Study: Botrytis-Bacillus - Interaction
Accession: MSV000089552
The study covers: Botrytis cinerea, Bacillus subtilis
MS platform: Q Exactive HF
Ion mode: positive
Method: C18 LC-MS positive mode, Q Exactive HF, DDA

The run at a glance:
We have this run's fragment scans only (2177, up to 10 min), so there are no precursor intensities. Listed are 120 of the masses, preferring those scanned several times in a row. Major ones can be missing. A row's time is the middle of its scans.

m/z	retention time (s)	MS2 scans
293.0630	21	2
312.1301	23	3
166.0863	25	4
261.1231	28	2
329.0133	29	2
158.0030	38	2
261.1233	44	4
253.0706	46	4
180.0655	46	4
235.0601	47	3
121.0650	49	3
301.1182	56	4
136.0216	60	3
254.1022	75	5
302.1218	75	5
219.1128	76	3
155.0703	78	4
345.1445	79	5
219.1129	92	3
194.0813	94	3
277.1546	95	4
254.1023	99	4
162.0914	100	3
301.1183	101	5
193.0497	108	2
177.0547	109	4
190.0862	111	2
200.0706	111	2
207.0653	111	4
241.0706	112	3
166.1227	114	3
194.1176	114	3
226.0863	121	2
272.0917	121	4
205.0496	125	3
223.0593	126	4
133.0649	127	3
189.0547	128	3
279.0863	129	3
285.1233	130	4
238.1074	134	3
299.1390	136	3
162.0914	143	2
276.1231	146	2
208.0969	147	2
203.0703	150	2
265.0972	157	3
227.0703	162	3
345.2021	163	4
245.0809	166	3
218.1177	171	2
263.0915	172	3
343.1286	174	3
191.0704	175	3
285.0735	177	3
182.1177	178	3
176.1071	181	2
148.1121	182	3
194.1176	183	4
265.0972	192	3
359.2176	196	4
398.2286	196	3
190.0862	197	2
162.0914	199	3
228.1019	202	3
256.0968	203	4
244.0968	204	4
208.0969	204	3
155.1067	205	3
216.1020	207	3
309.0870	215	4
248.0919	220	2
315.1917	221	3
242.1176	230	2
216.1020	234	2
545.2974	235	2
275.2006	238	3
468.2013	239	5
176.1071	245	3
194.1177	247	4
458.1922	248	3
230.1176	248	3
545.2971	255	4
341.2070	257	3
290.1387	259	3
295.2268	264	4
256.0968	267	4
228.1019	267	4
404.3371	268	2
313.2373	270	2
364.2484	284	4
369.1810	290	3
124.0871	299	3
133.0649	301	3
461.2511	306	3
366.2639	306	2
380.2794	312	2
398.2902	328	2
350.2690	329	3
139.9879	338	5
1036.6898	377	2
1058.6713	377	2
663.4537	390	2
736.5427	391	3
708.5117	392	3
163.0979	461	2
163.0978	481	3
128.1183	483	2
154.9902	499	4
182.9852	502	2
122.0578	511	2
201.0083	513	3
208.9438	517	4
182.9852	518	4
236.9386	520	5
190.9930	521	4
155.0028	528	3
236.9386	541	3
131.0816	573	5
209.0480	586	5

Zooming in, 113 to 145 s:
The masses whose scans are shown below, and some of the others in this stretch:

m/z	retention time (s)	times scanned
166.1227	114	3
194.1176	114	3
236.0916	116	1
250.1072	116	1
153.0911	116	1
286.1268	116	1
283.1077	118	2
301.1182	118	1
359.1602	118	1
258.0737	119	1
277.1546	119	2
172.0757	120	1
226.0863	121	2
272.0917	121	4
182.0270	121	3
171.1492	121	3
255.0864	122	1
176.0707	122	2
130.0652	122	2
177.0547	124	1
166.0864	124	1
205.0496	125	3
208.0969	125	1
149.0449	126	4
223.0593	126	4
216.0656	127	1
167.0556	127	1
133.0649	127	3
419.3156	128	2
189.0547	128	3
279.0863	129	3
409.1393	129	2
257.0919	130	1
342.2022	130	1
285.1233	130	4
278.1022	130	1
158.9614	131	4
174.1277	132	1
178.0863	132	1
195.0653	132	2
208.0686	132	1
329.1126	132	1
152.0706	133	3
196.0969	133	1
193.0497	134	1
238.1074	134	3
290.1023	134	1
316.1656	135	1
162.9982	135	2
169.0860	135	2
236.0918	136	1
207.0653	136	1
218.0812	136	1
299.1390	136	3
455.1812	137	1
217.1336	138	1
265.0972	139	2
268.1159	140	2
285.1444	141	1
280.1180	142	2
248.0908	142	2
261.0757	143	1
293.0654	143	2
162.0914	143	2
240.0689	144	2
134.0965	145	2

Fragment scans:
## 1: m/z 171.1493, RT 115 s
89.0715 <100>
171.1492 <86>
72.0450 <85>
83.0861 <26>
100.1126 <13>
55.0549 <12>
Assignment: C9H19N2O+; most likely C9H18N2O as [M+H]+. No structure assigned. Estimated probability 0.89.
Ranked candidates for C9H18N2O [M+H]+:
  3-Cyclohexyl-1,1-dimethylurea, CN(C)C(=O)NC1CCCCC1: 0.28
  other: 0.72
Fragment ions:
  55.0549: C4H7+
  72.0450: C3H6NO+ (C6H13N lost)
  83.0861: C6H11+ (C3H8N2O lost)
  89.0715: C3H9N2O+ (C6H10 lost)
  100.1126: C6H14N+ (C3H5NO lost)
  171.1492: C9H19N2O+ precursor

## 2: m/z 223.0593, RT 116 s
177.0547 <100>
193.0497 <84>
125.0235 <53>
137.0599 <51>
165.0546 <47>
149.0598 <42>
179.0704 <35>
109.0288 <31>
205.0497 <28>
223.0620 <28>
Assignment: Ion formula C11H11O5+; adduct and structure open. Estimated probability 1.00.
Fragment ions:
  109.0288: C6H5O2+
  125.0235: C6H5O3+ (C5H6O2 lost)
  137.0599: C8H9O2+ (C3H2O3 lost)
  149.0598: C9H9O2+ (C2H2O3 lost)
  165.0546: C9H9O3+ (C2H2O2 lost)
  177.0547: C10H9O3+ (CH2O2 lost)
  179.0704: C10H11O3+ (CO2 lost)
  193.0497: C10H9O4+ (CH2O lost)
  205.0497: C11H9O4+ (H2O lost)
  223.0620: C11H11O5+ precursor

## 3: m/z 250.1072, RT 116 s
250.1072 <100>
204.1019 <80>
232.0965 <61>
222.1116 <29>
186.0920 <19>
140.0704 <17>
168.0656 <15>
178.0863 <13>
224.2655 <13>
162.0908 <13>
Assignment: Ion formula C13H16NO4+; adduct and structure open. Estimated probability 1.00.
Fragment ions:
  140.0704: C7H10NO2+
  162.0908: C10H12NO+ (C3H4O3 lost)
  168.0656: C8H10NO3+ (C5H6O lost)
  178.0863: C10H12NO2+ (C3H4O2 lost)
  186.0920: C12H12NO+ (CH2O2 + H2O lost)
  204.1019: C12H14NO2+ (CH2O2 lost)
  232.0965: C13H14NO3+ (H2O lost)
  250.1072: C13H16NO4+ precursor

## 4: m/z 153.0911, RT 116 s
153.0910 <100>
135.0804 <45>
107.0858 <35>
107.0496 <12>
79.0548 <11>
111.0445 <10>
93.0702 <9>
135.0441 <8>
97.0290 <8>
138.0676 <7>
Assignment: Ion formula C9H13O2+; adduct and structure open. Estimated probability 1.00.
Ranked candidates for C9H12O2 [M+H]+:
  CC1=CC(=O)CC(C)(C)C1=O: 0.04
  2-Propenyl 2,4-hexadienoate, C=CCOC(=O)C=CC=CC: 0.03
  C=CCC1=C(C)C(O)CC1=O: 0.03
  other: 0.90
Fragment ions:
  79.0548: C6H7+ (C3H6O2 lost)
  93.0702: C7H9+ (C2H4O2 lost)
  97.0290: C5H5O2+ (C4H8 lost)
  107.0496: C7H7O+ (C2H6O lost)
  107.0858: C8H11+ (CH2O2 lost)
  111.0445: C6H7O2+ (C3H6 lost)
  135.0804: C9H11O+ (H2O lost)
  138.0676: C8H10O2+•
  153.0910: C9H13O2+ precursor

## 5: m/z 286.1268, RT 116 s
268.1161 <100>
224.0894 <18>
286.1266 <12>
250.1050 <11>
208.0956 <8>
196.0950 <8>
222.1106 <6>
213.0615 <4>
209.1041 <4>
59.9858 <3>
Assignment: Tentative composition C16H17N2O3+. The selected precursor is its M+1 isotope peak.

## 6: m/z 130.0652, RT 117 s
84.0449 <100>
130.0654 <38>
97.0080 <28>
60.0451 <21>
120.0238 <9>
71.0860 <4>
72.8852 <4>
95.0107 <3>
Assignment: Tentative composition C9H8N+. This scan alone may not settle the call. Some main peaks are unassigned, so the spectrum may be mixed.

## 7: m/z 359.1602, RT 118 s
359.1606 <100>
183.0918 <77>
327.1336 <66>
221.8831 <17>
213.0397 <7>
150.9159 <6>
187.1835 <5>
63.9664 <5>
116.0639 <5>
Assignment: Tentative composition C19H23N2O5+. This scan alone may not settle the call.

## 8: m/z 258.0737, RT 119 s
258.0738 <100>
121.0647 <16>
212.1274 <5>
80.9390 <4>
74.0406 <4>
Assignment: C12H13NNaO4+; most likely C12H13NO4 as [M+Na]+. No structure assigned. This ion alone may not settle the call. Estimated probability 0.80.
Fragment ions:
  121.0647: C8H9O+
  258.0738: C12H13NNaO4+ precursor

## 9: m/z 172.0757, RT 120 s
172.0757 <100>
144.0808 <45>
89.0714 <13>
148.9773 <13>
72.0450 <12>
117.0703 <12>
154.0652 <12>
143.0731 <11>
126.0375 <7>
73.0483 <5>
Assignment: Ion formula C11H10NO+; adduct and structure open. Estimated probability 1.00.
Ranked candidates for C11H11NO2 [M+H-H2O]+:
  Phensuximide, CN1C(=O)CC(c2ccccc2)C1=O: 0.10
  other: 0.90
Fragment ions:
  72.0450: C3H6NO+
  117.0703: C9H9+ (C2HNO lost)
  143.0731: C10H9N+•
  144.0808: C10H10N+ (CO lost)
  154.0652: C11H8N+ (H2O lost)
  172.0757: C11H10NO+ precursor

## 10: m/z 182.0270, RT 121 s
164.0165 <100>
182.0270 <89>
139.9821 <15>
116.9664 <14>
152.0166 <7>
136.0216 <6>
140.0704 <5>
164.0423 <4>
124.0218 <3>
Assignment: C8H8NO2S+; most likely C8H7NO2S as [M+H]+. No structure assigned. Estimated probability 0.88.
Ranked candidates for C8H7NO2S [M+H]+:
  OCc1ccc(-c2nccs2)o1 (in silico): 0.21
  other: 0.79
Fragment ions:
  136.0216: C7H6NS+ (CH2O2 lost)
  152.0166: C7H6NOS+ (CH2O lost)
  164.0165: C8H6NOS+ (H2O lost)
  182.0270: C8H8NO2S+ precursor

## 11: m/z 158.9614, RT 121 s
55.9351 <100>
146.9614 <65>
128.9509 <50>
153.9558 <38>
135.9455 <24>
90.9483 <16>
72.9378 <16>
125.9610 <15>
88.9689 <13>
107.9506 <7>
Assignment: Likely salt cluster ion. Estimated probability 0.80.

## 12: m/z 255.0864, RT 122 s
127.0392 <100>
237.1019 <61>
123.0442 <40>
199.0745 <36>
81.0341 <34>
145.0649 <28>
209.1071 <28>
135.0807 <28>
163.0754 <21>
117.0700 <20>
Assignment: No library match. No confident formula. Mass differences fit C5H8O4 to 123.0442. Low-mass fragments fit 135.0807 C9H11O+, 127.0392 C6H7O3+, 123.0442 C7H7O2+, 117.0700 C9H9+, 81.0341 C5H5O+.

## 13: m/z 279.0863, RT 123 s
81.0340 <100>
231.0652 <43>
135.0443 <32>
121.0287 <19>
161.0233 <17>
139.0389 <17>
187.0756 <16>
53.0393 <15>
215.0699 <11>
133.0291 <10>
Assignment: C14H15O6+; most likely C14H14O6 as [M+H]+. No structure assigned. Estimated probability 0.82.
Fragment ions:
  53.0393: C4H5+
  81.0340: C5H5O+
  121.0287: C7H5O2+
  133.0291: C8H5O2+
  135.0443: C8H7O2+
  139.0389: C7H7O3+
  161.0233: C9H5O3+
  187.0756: C12H11O2+ (C2H4O4 lost)
  215.0699: C13H11O3+ (CH2O2 + H2O lost)
  231.0652: C13H11O4+ (CH4O2 lost)

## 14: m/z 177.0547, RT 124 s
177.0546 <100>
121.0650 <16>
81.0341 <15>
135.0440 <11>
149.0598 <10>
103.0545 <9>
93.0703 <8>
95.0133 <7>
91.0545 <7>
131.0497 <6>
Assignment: Ion formula C10H9O3+; adduct and structure open. Estimated probability 0.99.
Fragment ions:
  81.0341: C5H5O+ (C5H4O2 lost)
  91.0545: C7H7+ (C3H2O3 lost)
  93.0703: C7H9+ (C3O3 lost)
  95.0133: C5H3O2+ (C5H6O lost)
  103.0545: C8H7+ (C2H2O3 lost)
  121.0650: C8H9O+ (C2O2 lost)
  131.0497: C9H7O+ (CH2O2 lost)
  135.0440: C8H7O2+ (C2H2O lost)
  149.0598: C9H9O2+ (CO lost)
  177.0546: C10H9O3+ precursor

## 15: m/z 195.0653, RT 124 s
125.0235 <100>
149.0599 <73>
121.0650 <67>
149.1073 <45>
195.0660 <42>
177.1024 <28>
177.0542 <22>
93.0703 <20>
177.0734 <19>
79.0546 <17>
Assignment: Ion formula C10H11O4+; adduct and structure open. Estimated probability 1.00.
Fragment ions:
  79.0546: C6H7+
  93.0703: C7H9+
  121.0650: C8H9O+ (C2H2O3 lost)
  125.0235: C6H5O3+ (C4H6O lost)
  149.0599: C9H9O2+ (CH2O2 lost)
  177.0542: C10H9O3+ (H2O lost)
  195.0660: C10H11O4+ precursor

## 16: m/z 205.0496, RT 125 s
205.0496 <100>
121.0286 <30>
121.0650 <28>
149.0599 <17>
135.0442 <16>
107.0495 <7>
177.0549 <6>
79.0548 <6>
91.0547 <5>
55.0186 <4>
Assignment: Ion formula C11H9O4+; adduct and structure open. Estimated probability 1.00.
Fragment ions:
  55.0186: C3H3O+
  91.0547: C7H7+
  107.0495: C7H7O+ (C4H2O3 lost)
  121.0286: C7H5O2+ (C4H4O2 lost)
  121.0650: C8H9O+ (C3O3 lost)
  135.0442: C8H7O2+ (C3H2O2 lost)
  149.0599: C9H9O2+ (C2O2 lost)
  177.0549: C10H9O3+ (CO lost)
  205.0496: C11H9O4+ precursor

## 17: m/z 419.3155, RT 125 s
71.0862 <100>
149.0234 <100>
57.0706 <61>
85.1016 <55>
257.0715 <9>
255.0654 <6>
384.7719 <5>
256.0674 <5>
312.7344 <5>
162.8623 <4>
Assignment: C26H43O4+; most likely C26H42O4 as [M+H]+. No structure assigned. Estimated probability 0.97. Class: Benzene and substituted derivatives.
Fragment ions:
  57.0706: C4H9+
  71.0862: C5H11+
  85.1016: C6H13+
  149.0234: C8H5O3+

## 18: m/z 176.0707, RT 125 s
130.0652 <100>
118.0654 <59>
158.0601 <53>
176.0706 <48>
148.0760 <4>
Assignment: C10H10NO2+; most likely C10H9NO2 as [M+H]+. No structure assigned. Estimated probability 0.92.
Fragment ions:
  118.0654: C8H8N+ (C2H2O2 lost)
  130.0652: C9H8N+ (CH2O2 lost)
  148.0760: C9H10NO+ (CO lost)
  158.0601: C10H8NO+ (H2O lost)
  176.0706: C10H10NO2+ precursor

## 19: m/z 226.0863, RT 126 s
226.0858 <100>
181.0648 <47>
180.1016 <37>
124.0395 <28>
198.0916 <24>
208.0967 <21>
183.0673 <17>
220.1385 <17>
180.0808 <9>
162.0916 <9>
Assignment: Ion formula C14H12NO2+; adduct and structure open. Estimated probability 1.00.
Fragment ions:
  124.0395: C6H6NO2+
  180.0808: C13H10N+ (CH2O2 lost)
  181.0648: C13H9O+ (CH3NO lost)
  183.0673: C12H9NO+•
  198.0916: C13H12NO+ (CO lost)
  226.0858: C14H12NO2+ precursor

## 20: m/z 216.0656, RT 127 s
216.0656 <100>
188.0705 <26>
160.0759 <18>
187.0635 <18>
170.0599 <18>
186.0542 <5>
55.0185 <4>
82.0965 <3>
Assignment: C12H10NO3+; most likely C12H9NO3 as [M+H]+. No structure assigned. Estimated probability 0.91.
Fragment ions:
  55.0185: C3H3O+
  160.0759: C10H10NO+ (C2O2 lost)
  170.0599: C11H8NO+ (CH2O2 lost)
  187.0635: C11H9NO2+•
  188.0705: C11H10NO2+ (CO lost)
  216.0656: C12H10NO3+ precursor

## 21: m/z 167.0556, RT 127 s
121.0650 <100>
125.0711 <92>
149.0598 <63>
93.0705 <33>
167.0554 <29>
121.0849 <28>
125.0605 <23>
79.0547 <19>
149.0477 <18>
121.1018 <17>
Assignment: Tentative composition C5H11O6+. Possibly formed in the source.

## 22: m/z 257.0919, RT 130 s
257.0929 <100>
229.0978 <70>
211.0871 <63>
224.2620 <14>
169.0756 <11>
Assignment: C14H13N2O3+; most likely C14H12N2O3 as [M+H]+. No structure assigned. Estimated probability 0.98.
Fragment ions:
  169.0756: C11H9N2+ (C3H4O3 lost)
  211.0871: C13H11N2O+ (CH2O2 lost)
  229.0978: C13H13N2O2+ (CO lost)
  257.0929: C14H13N2O3+ precursor

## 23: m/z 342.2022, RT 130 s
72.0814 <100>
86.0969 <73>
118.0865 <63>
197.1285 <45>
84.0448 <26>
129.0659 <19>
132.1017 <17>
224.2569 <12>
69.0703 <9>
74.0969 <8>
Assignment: Ion formula C16H28N3O5+; adduct and structure open. Estimated probability 1.00.
Ranked candidates:
  Glu-Ile-Val, CCC(C)C(NC(=O)C(N)CCC(=O)O)C(=O)NC(C(=O)O)C(C)C as [M+H-H2O]+: 0.11
  CCC(C)C(NC(=O)C1CCC(=O)N1)C(=O)NC(C(=O)O)C(C)C as [M+H]+ (in silico): 0.09
  other: 0.80
Fragment ions:
  69.0703: C5H9+
  72.0814: C4H10N+
  74.0969: C4H12N+
  84.0448: C4H6NO+
  86.0969: C5H12N+
  118.0865: C5H12NO2+
  129.0659: C5H9N2O2+
  132.1017: C6H14NO2+
  197.1285: C10H17N2O2+

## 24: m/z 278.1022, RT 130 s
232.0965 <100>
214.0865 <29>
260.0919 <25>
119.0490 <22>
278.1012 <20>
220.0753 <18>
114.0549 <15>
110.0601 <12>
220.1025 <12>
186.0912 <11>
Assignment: Ion formula C14H16NO5+; adduct and structure open. Estimated probability 1.00.
Ranked candidates for C14H15NO5 [M+H]+:
  CC1CC(=O)N(C(Cc2ccc(O)cc2)C(=O)O)C1=O: 0.32
  O=C(O)C(Cc1ccc(O)cc1)N1C(=O)CCCC1=O: 0.06
  other: 0.62
Fragment ions:
  110.0601: C6H8NO+
  114.0549: C5H8NO2+
  119.0490: C8H7O+
  186.0912: C12H12NO+ (C2H4O4 lost)
  214.0865: C13H12NO2+ (CH2O2 + H2O lost)
  232.0965: C13H14NO3+ (CH2O2 lost)
  260.0919: C14H14NO4+ (H2O lost)
  278.1012: C14H16NO5+ precursor

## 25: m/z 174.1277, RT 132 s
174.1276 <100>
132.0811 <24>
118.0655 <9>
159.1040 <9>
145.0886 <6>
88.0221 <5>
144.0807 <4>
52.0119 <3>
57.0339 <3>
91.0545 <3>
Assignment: Likely 2,2,4-Trimethyl-1,2-dihydroquinoline, CC1=CC(C)(C)Nc2ccccc21 or a close isomer (C12H15N, [M+H]+). Estimated probability 0.70.
Ranked candidates for C12H15N [M+H]+:
  2,2,4-Trimethyl-1,2-dihydroquinoline, CC1=CC(C)(C)Nc2ccccc21: 0.39
  other: 0.61
Fragment ions:
  91.0545: C7H7+ (C5H9N lost)
  118.0655: C8H8N+ (C4H8 lost)
  132.0811: C9H10N+ (C3H6 lost)
  144.0807: C10H10N+ (C2H6 lost)
  145.0886: C10H11N+•
  159.1040: C11H13N+•
  174.1276: C12H16N+ precursor

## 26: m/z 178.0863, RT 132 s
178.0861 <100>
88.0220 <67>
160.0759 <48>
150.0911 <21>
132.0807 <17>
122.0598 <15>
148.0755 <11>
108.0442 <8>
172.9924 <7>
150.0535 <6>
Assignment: Ion formula C10H12NO2+; adduct and structure open. Estimated probability 0.99.
Fragment ions:
  108.0442: C6H6NO+ (C4H6O lost)
  122.0598: C7H8NO+ (C3H4O lost)
  132.0807: C9H10N+ (CH2O2 lost)
  148.0755: C9H10NO+ (CH2O lost)
  150.0911: C9H12NO+ (CO lost)
  160.0759: C10H10NO+ (H2O lost)
  178.0861: C10H12NO2+ precursor

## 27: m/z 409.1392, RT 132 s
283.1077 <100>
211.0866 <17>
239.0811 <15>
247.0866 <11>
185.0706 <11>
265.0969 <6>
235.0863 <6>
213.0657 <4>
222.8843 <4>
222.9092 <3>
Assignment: Tentative composition C22H21N2O6+. Estimated probability 0.66.
Fragment ions:
  185.0706: C11H9N2O+
  211.0866: C13H11N2O+
  213.0657: C12H9N2O2+
  235.0863: C15H11N2O+
  239.0811: C14H11N2O2+
  247.0866: C16H11N2O+
  265.0969: C16H13N2O2+
  283.1077: C16H15N2O3+

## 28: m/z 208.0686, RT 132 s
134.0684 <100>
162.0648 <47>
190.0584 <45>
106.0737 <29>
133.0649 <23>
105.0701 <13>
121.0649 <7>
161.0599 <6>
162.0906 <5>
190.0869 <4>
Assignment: Ion formula C11H11O4+; adduct and structure open. The selected precursor is its M+1 isotope peak.

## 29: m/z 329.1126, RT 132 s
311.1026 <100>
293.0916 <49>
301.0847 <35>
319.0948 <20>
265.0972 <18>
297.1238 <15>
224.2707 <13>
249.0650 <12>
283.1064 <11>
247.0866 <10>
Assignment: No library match. No confident formula. Mass differences fit H2O to 311.1026, 2 H2O to 293.0916, CH2O2 + H2O to 265.0972.

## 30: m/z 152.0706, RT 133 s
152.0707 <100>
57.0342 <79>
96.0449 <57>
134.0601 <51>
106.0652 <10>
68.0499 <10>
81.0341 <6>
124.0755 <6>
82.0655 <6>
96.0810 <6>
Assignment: C8H10NO2+; most likely C8H9NO2 as [M+H]+. No structure assigned. Estimated probability 0.75.
Ranked candidates for C8H9NO2 [M+H]+:
  5-propanoyl-1H-pyrrole-2-carbaldehyde, CCC(=O)c1ccc(C=O)[nH]1: 0.29
  4-propanoyl-1H-pyrrole-2-carbaldehyde, CCC(=O)c1c[nH]c(C=O)c1: 0.07
  1-(1H-pyrrol-2-yl)butane-1,2-dione, CCC(=O)C(=O)c1ccc[nH]1: 0.06
  other: 0.58
Fragment ions:
  57.0342: C3H5O+ (C5H5NO lost)
  68.0499: C4H6N+ (C4H4O2 lost)
  81.0341: C5H5O+ (C3H5NO lost)
  82.0655: C5H8N+ (C3H2O2 lost)
  96.0449: C5H6NO+ (C3H4O lost)
  96.0810: C6H10N+ (C2O2 lost)
  106.0652: C7H8N+ (CH2O2 lost)
  124.0755: C7H10NO+ (CO lost)
  134.0601: C8H8NO+ (H2O lost)
  152.0707: C8H10NO2+ precursor

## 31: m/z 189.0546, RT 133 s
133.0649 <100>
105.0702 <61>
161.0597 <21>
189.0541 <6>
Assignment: Ion formula C11H9O3+; adduct and structure open. Estimated probability 1.00.
Fragment ions:
  105.0702: C8H9+ (C3O3 lost)
  133.0649: C9H9O+ (C2O2 lost)
  161.0597: C10H9O2+ (CO lost)
  189.0541: C11H9O3+ precursor

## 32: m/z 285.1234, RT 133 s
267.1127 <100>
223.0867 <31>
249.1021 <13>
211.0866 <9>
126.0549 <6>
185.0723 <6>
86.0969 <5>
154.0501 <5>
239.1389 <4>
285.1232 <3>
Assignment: C16H17N2O3+; most likely C16H16N2O3 as [M+H]+. No structure assigned. Estimated probability 0.98.
Ranked candidates for C16H16N2O3 [M+H]+:
  Fusarindole D, O=C(CCC(O)CO)c1nccc2c1[nH]c1ccccc12: 0.24
  Fusarindole E, O=C(c1nccc2c1[nH]c1ccccc12)C(O)CCCO: 0.06
  O=C(CCCC(O)O)c1nccc2c1[nH]c1ccccc12 (in silico): 0.04
  O=C(CCCCO)c1nccc2c1[nH]c1ccc(O)cc12: 0.04
  other: 0.62
Fragment ions:
  126.0549: C6H8NO2+
  154.0501: C7H8NO3+
  185.0723: C11H9N2O+
  211.0866: C13H11N2O+ (C3H6O2 lost)
  223.0867: C14H11N2O+ (C2H6O2 lost)
  249.1021: C16H13N2O+ (2 H2O lost)
  267.1127: C16H15N2O2+ (H2O lost)
  285.1232: C16H17N2O3+ precursor

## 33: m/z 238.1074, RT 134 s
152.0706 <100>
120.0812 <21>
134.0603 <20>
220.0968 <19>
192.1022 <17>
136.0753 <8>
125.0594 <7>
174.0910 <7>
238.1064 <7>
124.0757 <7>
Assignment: C12H16NO4+; most likely C12H15NO4 as [M+H]+. No structure assigned. Estimated probability 0.75.
Fragment ions:
  120.0812: C8H10N+
  124.0757: C7H10NO+
  125.0594: C7H9O2+
  134.0603: C8H8NO+
  136.0753: C8H10NO+
  152.0706: C8H10NO2+ (C4H6O2 lost)
  174.0910: C11H12NO+ (CH2O2 + H2O lost)
  192.1022: C11H14NO2+ (CH2O2 lost)
  220.0968: C12H14NO3+ (H2O lost)
  238.1064: C12H16NO4+ precursor

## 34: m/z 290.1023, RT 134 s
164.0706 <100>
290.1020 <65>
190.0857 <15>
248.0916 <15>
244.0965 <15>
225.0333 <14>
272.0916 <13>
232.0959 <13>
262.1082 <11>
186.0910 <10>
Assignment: Ion formula C15H16NO5+; adduct and structure open. Estimated probability 1.00.
Fragment ions:
  164.0706: C9H10NO2+
  186.0910: C12H12NO+
  190.0857: C11H12NO2+
  244.0965: C14H14NO3+ (CH2O2 lost)
  248.0916: C13H14NO4+ (C2H2O lost)
  262.1082: C14H16NO4+ (CO lost)
  272.0916: C15H14NO4+ (H2O lost)
  290.1020: C15H16NO5+ precursor

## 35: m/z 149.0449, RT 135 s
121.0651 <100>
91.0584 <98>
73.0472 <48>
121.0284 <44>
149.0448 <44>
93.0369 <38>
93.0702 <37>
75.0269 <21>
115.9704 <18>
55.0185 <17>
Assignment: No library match. No confident formula.

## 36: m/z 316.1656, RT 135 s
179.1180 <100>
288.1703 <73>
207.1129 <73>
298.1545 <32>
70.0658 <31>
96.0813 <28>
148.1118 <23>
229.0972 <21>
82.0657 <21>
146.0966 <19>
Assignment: C17H22N3O3+; most likely C17H21N3O3 as [M+H]+. No structure assigned. Estimated probability 0.76.
Fragment ions:
  70.0658: C4H8N+
  82.0657: C5H8N+
  96.0813: C6H10N+
  146.0966: C10H12N+
  148.1118: C10H14N+
  179.1180: C10H15N2O+
  207.1129: C11H15N2O2+
  229.0972: C13H13N2O2+ (C4H9NO lost)
  288.1703: C16H22N3O2+ (CO lost)

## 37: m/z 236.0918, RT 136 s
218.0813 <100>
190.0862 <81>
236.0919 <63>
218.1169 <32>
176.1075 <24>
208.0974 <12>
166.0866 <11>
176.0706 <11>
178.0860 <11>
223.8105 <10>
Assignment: C12H14NO4+; most likely C12H13NO4 as [M+H]+. No structure assigned. Estimated probability 0.82.
Ranked candidates for C12H13NO4 [M+H]+:
  2-(2-oxopropanoylamino)-3-phenylpropanoic acid, CC(=O)C(=O)NC(Cc1ccccc1)C(=O)O: 0.26
  other: 0.74
Fragment ions:
  166.0866: C9H12NO2+ (C3H2O2 lost)
  176.0706: C10H10NO2+ (C2H4O2 lost)
  178.0860: C10H12NO2+ (C2H2O2 lost)
  190.0862: C11H12NO2+ (CH2O2 lost)
  208.0974: C11H14NO3+ (CO lost)
  218.0813: C12H12NO3+ (H2O lost)
  236.0919: C12H14NO4+ precursor

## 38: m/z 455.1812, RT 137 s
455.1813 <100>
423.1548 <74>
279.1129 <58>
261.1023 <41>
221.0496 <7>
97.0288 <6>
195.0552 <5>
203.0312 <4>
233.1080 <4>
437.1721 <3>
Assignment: Ion C24H27N2O7+; neutral C24H26N2O7, RDBE 13; structure open.
Fragment ions:
  97.0288: C5H5O2+
  195.0552: C12H7N2O+
  203.0312: C6H7N2O6+
  233.1080: C16H13N2+
  261.1023: C17H13N2O+
  279.1129: C17H15N2O2+
  423.1548: C23H23N2O6+ (CH4O lost)
  437.1721: C24H25N2O6+ (H2O lost)
  455.1813: C24H27N2O7+ precursor

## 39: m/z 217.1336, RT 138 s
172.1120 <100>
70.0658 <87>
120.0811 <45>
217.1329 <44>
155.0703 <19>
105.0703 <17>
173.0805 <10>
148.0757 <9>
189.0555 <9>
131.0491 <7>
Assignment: Ion formula C13H17N2O+; adduct and structure open. Estimated probability 0.98.
Fragment ions:
  70.0658: C4H8N+
  105.0703: C8H9+
  120.0811: C8H10N+ (C5H7NO lost)
  131.0491: C9H7O+ (C4H10N2 lost)
  148.0757: C9H10NO+ (C4H7N lost)
  172.1120: C12H14N+ (CH3NO lost)
  217.1329: C13H17N2O+ precursor

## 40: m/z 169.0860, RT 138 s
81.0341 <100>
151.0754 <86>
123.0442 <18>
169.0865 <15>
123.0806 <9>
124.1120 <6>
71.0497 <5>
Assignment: C9H13O3+; most likely C9H12O3 as [M+H]+. No structure assigned. Estimated probability 0.99.
Ranked candidates for C9H12O3 [M+H]+:
  Furfuryl butyrate, CCCC(=O)OCc1ccco1: 0.34
  other: 0.66
Fragment ions:
  71.0497: C4H7O+ (C5H6O2 lost)
  81.0341: C5H5O+ (C4H8O2 lost)
  123.0442: C7H7O2+ (C2H6O lost)
  123.0806: C8H11O+ (CH2O2 lost)
  151.0754: C9H11O2+ (H2O lost)
  169.0865: C9H13O3+ precursor

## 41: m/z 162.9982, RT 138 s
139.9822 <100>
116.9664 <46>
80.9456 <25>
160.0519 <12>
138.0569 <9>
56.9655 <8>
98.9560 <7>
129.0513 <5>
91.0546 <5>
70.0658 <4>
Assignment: Likely inorganic or metal-containing ion. Estimated probability 0.80.

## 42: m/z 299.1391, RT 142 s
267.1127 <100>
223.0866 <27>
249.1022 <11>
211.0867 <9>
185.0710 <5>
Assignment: C17H19N2O3+; most likely C17H18N2O3 as [M+H]+. No structure assigned. Estimated probability 0.99. Class: Harmala alkaloids.
Fragment ions:
  185.0710: C11H9N2O+
  211.0867: C13H11N2O+ (C4H8O2 lost)
  223.0866: C14H11N2O+ (C3H8O2 lost)
  249.1022: C16H13N2O+
  267.1127: C16H15N2O2+ (CH4O lost)

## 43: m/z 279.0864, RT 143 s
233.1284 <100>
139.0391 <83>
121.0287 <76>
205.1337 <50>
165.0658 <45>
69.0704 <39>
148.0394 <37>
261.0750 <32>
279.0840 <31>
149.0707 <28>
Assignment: Tentative composition C14H15O6+. This ion alone may not settle the call. Some main peaks are unassigned, so the spectrum may be mixed.

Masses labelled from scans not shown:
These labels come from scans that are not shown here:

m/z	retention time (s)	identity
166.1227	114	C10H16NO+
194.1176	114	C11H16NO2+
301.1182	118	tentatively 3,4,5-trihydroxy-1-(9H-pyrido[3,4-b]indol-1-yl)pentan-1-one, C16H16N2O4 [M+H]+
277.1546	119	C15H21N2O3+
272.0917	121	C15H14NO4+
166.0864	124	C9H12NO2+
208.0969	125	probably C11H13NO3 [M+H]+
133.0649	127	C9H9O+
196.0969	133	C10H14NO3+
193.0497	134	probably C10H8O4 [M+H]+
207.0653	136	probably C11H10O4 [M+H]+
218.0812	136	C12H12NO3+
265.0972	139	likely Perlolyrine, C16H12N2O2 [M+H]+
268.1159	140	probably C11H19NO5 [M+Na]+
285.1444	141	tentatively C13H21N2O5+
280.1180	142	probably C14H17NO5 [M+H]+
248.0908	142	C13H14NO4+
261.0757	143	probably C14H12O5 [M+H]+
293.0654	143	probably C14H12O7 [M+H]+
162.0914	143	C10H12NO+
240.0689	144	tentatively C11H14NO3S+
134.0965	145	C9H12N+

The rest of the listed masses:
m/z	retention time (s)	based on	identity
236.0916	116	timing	probably [M+H]+ of the molecule that gives 258.0737 (C12H13NO4)
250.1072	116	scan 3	C13H16NO4+
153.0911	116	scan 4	C9H13O2+
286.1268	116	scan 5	perhaps an isotope peak of C16H17N2O3+
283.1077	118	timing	probably [M+H-H2O]+ of the molecule that gives 301.1182 (C16H16N2O4)
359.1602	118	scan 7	tentatively C19H23N2O5+
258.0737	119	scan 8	probably C12H13NO4 [M+Na]+
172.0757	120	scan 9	C11H10NO+
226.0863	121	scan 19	C14H12NO2+
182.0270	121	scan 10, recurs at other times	probably C8H7NO2S [M+H]+ (perhaps background, or a peak's tail)
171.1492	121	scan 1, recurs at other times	probably C9H18N2O [M+H]+ (perhaps background, or a peak's tail)
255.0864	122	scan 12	unknown
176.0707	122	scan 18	probably C10H9NO2 [M+H]+
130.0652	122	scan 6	tentatively C9H8N+ (the spectrum may be mixed)
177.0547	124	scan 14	C10H9O3+
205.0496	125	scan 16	C11H9O4+
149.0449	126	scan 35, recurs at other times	unknown (perhaps background, or a peak's tail)
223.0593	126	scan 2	C11H11O5+
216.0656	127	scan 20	probably C12H9NO3 [M+H]+
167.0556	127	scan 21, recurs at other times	tentatively C5H11O6+ (perhaps background, or a peak's tail)
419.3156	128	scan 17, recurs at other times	probably C26H42O4 [M+H]+ (perhaps background, or a peak's tail)
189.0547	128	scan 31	C11H9O3+
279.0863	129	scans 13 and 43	probably C14H14O6 [M+H]+
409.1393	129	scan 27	tentatively C22H21N2O6+
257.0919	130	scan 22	probably C14H12N2O3 [M+H]+
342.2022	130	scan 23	C16H28N3O5+
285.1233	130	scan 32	probably C16H16N2O3 [M+H]+
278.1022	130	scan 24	C14H16NO5+
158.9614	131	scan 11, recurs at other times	probably a salt cluster ion (perhaps background, or a peak's tail)
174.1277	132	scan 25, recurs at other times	likely 2,2,4-Trimethyl-1,2-dihydroquinoline or an isomer, C12H15N [M+H]+, usually a lab contaminant (perhaps background, or a peak's tail)
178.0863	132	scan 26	C10H12NO2+
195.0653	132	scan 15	C10H11O4+
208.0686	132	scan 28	perhaps an isotope peak of C11H11O4+
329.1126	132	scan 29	unknown
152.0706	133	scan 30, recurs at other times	probably C8H9NO2 [M+H]+ (perhaps background, or a peak's tail)
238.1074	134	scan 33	probably C12H15NO4 [M+H]+
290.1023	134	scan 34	C15H16NO5+
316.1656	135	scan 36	probably C17H21N3O3 [M+H]+
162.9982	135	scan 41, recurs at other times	probably an inorganic or metal-containing ion (perhaps background, or a peak's tail)
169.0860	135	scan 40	probably C9H12O3 [M+H]+
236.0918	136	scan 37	probably C12H13NO4 [M+H]+
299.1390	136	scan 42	probably C17H18N2O3 [M+H]+
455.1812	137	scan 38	C24H27N2O7+
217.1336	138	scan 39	C13H17N2O+

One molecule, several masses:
- At 118 s, 2 masses probably come from one molecule, tentatively 3,4,5-trihydroxy-1-(9H-pyrido[3,4-b]indol-1-yl)pentan-1-one (C16H16N2O4): 301.1182 [M+H]+ and 283.1077 [M+H-H2O]+.
- At 119 s, 2 masses probably come from one molecule, C12H13NO4: 258.0737 [M+Na]+ and 236.0916 [M+H]+.